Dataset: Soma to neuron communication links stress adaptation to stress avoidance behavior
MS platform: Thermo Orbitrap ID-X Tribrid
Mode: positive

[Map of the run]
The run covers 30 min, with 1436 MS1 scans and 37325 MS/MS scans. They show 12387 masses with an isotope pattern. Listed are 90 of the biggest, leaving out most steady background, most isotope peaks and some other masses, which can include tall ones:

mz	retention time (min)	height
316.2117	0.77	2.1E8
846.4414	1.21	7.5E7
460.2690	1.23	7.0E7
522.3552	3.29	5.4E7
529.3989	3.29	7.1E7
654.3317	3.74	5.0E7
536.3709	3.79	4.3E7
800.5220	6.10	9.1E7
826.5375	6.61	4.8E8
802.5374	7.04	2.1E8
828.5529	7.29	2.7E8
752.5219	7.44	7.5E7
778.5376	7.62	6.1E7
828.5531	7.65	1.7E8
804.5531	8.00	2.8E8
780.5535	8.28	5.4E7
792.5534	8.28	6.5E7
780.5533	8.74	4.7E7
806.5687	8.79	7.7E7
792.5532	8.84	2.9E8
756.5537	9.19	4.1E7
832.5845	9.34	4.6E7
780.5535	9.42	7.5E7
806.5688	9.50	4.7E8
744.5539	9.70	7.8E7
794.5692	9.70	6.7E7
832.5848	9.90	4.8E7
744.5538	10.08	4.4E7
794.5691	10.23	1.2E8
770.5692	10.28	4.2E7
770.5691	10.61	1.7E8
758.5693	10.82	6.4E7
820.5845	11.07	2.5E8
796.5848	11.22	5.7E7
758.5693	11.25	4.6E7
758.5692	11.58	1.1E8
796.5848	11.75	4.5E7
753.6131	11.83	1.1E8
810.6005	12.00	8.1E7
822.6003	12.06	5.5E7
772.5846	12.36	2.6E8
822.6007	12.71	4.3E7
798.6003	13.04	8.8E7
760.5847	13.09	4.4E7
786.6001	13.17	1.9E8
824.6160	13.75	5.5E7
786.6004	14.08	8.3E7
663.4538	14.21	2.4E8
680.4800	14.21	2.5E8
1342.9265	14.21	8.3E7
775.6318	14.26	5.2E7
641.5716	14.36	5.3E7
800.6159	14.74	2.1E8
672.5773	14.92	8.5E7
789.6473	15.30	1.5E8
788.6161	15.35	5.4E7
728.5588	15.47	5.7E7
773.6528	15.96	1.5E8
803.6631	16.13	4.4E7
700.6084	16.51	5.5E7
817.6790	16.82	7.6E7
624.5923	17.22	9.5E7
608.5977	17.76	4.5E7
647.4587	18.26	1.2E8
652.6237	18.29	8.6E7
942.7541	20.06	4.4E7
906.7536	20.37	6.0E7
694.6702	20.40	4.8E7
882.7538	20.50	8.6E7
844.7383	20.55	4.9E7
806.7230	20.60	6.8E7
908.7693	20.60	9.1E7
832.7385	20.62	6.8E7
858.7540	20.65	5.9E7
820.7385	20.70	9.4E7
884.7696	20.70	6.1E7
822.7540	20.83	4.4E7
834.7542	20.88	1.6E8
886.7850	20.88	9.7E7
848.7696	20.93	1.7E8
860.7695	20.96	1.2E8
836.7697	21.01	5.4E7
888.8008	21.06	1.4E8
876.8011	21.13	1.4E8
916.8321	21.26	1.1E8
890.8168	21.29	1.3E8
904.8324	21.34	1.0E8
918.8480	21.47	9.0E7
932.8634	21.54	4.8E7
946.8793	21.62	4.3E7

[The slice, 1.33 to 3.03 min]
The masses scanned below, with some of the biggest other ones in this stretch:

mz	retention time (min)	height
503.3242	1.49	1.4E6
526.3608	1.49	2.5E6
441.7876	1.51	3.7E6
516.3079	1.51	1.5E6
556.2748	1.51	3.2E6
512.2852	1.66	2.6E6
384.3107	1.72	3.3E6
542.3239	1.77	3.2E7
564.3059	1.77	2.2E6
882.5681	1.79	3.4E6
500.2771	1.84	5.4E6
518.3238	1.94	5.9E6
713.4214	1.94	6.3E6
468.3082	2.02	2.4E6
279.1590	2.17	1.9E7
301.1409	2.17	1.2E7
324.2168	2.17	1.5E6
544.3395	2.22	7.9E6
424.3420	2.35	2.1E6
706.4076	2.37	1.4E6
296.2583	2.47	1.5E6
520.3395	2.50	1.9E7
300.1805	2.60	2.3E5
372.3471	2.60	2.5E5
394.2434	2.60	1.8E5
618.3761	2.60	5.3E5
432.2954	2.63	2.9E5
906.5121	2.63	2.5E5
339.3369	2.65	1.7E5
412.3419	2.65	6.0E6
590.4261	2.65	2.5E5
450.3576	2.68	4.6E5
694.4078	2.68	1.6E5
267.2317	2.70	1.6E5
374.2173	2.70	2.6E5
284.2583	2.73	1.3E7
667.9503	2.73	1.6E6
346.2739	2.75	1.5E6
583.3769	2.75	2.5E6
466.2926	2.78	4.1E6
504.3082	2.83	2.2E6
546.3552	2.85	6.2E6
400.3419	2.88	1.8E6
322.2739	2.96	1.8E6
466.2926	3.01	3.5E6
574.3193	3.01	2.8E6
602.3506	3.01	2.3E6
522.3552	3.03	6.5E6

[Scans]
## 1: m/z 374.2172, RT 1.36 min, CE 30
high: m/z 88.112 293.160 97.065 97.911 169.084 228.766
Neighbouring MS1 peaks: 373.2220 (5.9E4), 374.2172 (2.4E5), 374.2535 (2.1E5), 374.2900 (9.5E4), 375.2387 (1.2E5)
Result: Tentative composition C18H32NO7+. A better scan would help confirm this. The spectrum may be mixed.
Peaks:
- 88.112 = C5H14N+
- 97.065 = C6H9O+
- 293.160 = C13H25O7+ loss of C5H7N

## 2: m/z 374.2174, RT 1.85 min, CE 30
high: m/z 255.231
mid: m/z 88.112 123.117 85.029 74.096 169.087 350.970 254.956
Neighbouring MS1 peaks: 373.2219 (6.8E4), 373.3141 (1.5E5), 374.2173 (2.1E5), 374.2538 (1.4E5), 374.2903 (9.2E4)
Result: Tentative composition C18H32NO7+. A better scan would help confirm this. The spectrum may be mixed.
Peaks:
- 74.096 = C4H12N+
- 85.029 = C4H5O2+
- 88.112 = C5H14N+
- 123.117 = C9H15+
- 169.087 = C9H13O3+
- 255.231 = C16H31O2+

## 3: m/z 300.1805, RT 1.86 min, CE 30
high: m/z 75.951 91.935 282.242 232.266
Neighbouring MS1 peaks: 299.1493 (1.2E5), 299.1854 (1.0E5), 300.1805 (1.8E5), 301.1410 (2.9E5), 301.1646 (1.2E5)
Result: Ion formula C15H26NO5+; adduct and structure open. A better scan would help confirm this. Much of the strong signal is not assigned to this ion. The spectrum may be mixed.

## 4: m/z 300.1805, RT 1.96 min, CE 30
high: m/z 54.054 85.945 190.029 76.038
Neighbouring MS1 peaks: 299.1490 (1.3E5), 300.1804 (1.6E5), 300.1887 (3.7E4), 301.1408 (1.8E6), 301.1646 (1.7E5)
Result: Tentative composition C15H26NO5+. A better scan would help confirm this. The spectrum may be mixed.

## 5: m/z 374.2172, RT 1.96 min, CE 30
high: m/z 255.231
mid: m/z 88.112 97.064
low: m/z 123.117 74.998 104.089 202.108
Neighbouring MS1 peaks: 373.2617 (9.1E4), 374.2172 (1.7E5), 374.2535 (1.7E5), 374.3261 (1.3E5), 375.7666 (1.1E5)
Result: Tentative composition C18H32NO7+. Another ion of the same compound would help confirm this. The spectrum may be mixed.
Peaks:
- 88.112 = C5H14N+
- 97.064 = C6H9O+
- 123.117 = C9H15+
- 202.108 = C9H16NO4+
- 255.231 = C16H31O2+

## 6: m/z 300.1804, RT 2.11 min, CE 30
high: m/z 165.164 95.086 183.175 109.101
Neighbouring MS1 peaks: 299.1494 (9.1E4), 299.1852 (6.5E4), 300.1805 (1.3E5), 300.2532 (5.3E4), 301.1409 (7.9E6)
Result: Tentative composition C15H26NO5+. The spectrum may be mixed.
Peaks:
- 95.086 = C7H11+
- 109.101 = C8H13+
- 165.164 = C12H21+
- 183.175 = C12H23O+

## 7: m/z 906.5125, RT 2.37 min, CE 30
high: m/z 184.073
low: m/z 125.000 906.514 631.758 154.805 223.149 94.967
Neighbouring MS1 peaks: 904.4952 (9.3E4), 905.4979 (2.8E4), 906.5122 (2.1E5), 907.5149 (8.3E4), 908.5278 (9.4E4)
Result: Tentative composition C48H77NO13P+.
Peaks:
- 184.073 = C5H15NO4P+
- 906.514 = C48H77NO13P+ (precursor)
Chance of each structure for C48H76NO13P [M+H]+:
- CCC=CCC=CCC=CCC=CCC=CCC=CCCC(=O)OC(COC(=O)CCCCCCC1C(=O)CC(O)C1C=CC(O)CCCCC)COP(=O)(O)OCC(N)C(=O)O (0.08)
- CCC=CCC=CCC=CCC=CCC=CCC=CCCC(=O)OC(COC(=O)CCCCCCC1C(O)CC(=O)C1C=CC(O)CCCCC)COP(=O)(O)OCC(N)C(=O)O (0.04)
- something else (0.88)

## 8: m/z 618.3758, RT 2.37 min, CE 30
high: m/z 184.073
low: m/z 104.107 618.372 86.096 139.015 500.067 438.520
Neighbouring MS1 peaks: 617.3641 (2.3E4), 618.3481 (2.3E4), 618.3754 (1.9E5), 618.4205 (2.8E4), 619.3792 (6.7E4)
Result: Tentative composition C31H57NO9P+.
Peaks:
- 184.073 = C5H15NO4P+
- 618.372 = C31H57NO9P+ (precursor)

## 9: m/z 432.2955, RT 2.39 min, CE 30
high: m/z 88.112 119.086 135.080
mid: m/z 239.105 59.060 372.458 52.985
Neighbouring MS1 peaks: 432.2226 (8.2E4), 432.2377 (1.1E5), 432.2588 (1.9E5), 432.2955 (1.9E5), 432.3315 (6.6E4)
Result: Tentative composition C22H42NO7+. A better scan would help confirm this. The spectrum may be mixed.
Peaks:
- 88.112 = C5H14N+
- 119.086 = C9H11+
- 135.080 = C9H11O+

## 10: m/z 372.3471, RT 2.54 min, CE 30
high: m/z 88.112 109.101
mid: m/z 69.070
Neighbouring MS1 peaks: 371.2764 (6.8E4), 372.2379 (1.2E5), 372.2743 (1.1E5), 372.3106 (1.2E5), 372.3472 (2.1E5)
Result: Ion formula C22H46NO3+; adduct and structure open.
Peaks:
- 69.070 = C5H9+
- 88.112 = C5H14N+
- 109.101 = C8H13+

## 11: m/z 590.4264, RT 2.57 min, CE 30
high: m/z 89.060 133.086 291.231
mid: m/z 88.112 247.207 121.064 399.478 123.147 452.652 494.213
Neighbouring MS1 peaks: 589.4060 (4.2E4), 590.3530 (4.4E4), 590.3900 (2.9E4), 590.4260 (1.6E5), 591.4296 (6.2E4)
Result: Ion formula C31H60NO9+; adduct and structure open. Class: Phenol ethers.
Peaks:
- 121.064 = C8H9O+
- 291.231 = C19H31O2+

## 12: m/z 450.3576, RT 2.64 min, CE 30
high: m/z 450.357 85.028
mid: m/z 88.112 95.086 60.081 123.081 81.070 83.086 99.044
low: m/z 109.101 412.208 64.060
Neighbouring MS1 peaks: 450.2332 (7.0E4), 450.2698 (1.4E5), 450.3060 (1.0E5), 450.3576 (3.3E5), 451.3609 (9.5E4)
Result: Ion formula C27H48NO4+; adduct and structure open. Class: Fatty Acyls.
Peaks:
- 60.081 = C3H10N+
- 81.070 = C6H9+
- 83.086 = C6H11+
- 85.028 = C4H5O2+
- 88.112 = C5H14N+
- 95.086 = C7H11+
- 99.044 = C5H7O2+
- 109.101 = C8H13+
- 123.081 = C8H11O+
- 450.357 = C27H48NO4+ (precursor)

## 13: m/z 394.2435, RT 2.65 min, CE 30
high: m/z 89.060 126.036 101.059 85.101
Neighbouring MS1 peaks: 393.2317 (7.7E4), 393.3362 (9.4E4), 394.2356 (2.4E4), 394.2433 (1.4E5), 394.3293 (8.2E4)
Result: Tentative composition C18H36NO8+. Another ion of the same compound would help confirm this. The spectrum may be mixed.
Peaks:
- 85.101 = C6H13+
- 89.060 = C4H9O2+
- 101.059 = C5H9O2+

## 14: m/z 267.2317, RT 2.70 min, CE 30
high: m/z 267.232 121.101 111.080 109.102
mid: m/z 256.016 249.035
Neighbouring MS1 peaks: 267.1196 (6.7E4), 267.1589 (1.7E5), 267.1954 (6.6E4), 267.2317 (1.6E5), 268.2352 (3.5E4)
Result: Ion formula C17H31O2+; adduct and structure open.
Peaks:
- 109.102 = C8H13+
- 111.080 = C7H11O+
- 121.101 = C9H13+
- 267.232 = C17H31O2+ (precursor)
Chance of each structure for C17H30O2 [M+H]+:
- 7,9,11-trimethyl-3-pentyl-2,4-dioxaspiro[5.5]undec-9-ene, CCCCCC1OCC2(CO1)C(C)C=C(C)CC2C (0.09)
- 12-(6-oxabicyclo[3.1.0]hexan-2-yl)dodecan-2-one, CC(=O)CCCCCCCCCCC1CCC2OC12 (0.04)
- something else (0.87)

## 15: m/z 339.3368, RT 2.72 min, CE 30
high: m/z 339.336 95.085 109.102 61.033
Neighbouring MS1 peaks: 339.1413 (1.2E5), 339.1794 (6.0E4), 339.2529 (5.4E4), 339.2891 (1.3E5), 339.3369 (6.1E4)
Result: Ion formula C21H43N2O+; adduct and structure open. A better scan would help confirm this. The spectrum may be mixed.
Peaks:
- 95.085 = C7H11+
- 109.102 = C8H13+
- 339.336 = C21H43N2O+ (precursor)

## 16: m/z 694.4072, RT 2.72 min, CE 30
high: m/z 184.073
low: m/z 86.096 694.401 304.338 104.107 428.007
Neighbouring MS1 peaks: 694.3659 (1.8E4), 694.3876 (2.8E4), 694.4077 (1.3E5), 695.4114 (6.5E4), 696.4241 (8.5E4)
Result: Tentative formulas, best first: C37H61NO9P+ 0.69. The first would be C37H60NO9P as [M+H]+. Under C37H61NO9P+: assigned ions: 184.073 C5H15NO4P+, 86.096 C5H12N+.

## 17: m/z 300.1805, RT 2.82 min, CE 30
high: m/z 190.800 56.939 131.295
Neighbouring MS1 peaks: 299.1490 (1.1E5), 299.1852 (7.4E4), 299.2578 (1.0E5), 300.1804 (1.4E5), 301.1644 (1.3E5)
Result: Tentative composition C15H26NO5+. A better scan would help confirm this. Much of the strong signal is not assigned to this ion.

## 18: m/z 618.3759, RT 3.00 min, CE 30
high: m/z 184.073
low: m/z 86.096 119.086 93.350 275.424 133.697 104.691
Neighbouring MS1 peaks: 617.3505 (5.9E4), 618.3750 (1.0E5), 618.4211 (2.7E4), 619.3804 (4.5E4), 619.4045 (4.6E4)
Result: Tentative composition C31H57NO9P+.
Peaks:
- 86.096 = C5H12N+
- 119.086 = C9H11+
- 184.073 = C5H15NO4P+

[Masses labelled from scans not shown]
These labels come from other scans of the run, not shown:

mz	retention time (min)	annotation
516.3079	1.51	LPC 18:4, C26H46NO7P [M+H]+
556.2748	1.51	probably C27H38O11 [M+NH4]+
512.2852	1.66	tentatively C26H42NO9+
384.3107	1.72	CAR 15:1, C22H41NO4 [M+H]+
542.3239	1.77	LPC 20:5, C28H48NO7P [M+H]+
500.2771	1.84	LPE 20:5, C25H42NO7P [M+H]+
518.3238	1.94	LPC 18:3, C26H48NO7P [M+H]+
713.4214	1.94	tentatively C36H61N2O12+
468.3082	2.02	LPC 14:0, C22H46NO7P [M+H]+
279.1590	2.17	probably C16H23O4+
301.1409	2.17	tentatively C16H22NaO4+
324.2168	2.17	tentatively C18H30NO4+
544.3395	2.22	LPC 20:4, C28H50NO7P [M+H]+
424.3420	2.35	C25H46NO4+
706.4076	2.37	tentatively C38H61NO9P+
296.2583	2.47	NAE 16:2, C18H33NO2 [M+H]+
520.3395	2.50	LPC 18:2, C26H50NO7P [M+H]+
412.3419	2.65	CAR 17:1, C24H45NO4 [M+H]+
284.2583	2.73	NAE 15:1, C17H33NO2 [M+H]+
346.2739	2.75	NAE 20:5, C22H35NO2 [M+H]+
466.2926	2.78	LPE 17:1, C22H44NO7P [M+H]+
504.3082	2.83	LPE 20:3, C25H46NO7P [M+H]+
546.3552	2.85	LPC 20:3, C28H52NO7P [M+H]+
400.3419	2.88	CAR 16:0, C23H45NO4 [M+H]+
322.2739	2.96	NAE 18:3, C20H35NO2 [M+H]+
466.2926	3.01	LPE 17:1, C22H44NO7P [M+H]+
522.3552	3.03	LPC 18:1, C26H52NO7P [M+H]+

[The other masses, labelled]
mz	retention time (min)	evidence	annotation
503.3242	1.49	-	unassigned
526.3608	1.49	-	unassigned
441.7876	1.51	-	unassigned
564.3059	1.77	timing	probably [M+Na]+ of the molecule that gives 542.3239 (LPC 20:5)
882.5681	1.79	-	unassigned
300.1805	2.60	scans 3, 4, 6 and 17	probably C15H26NO5+ (the spectrum may be mixed)
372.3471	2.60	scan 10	C22H46NO3+
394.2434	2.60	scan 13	tentatively C18H36NO8+ (the spectrum may be mixed)
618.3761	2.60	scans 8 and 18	tentatively C31H57NO9P+
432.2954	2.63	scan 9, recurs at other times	tentatively C22H42NO7+ (the spectrum may be mixed) (perhaps background, or a peak's tail)
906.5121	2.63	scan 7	tentatively C48H77NO13P+
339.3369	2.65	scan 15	probably C21H43N2O+ (the spectrum may be mixed)
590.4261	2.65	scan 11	C31H60NO9+
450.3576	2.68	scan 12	C27H48NO4+
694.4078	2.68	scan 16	unassigned
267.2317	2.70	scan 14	C17H31O2+
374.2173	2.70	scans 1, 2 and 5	tentatively C18H32NO7+ (the spectrum may be mixed)
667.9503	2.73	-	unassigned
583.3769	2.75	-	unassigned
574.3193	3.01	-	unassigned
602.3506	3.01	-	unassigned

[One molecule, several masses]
- At 1.77 min, 2 masses probably come from one molecule, LPC 20:5 (C28H48NO7P): 542.3239 [M+H]+ and 564.3059 [M+Na]+.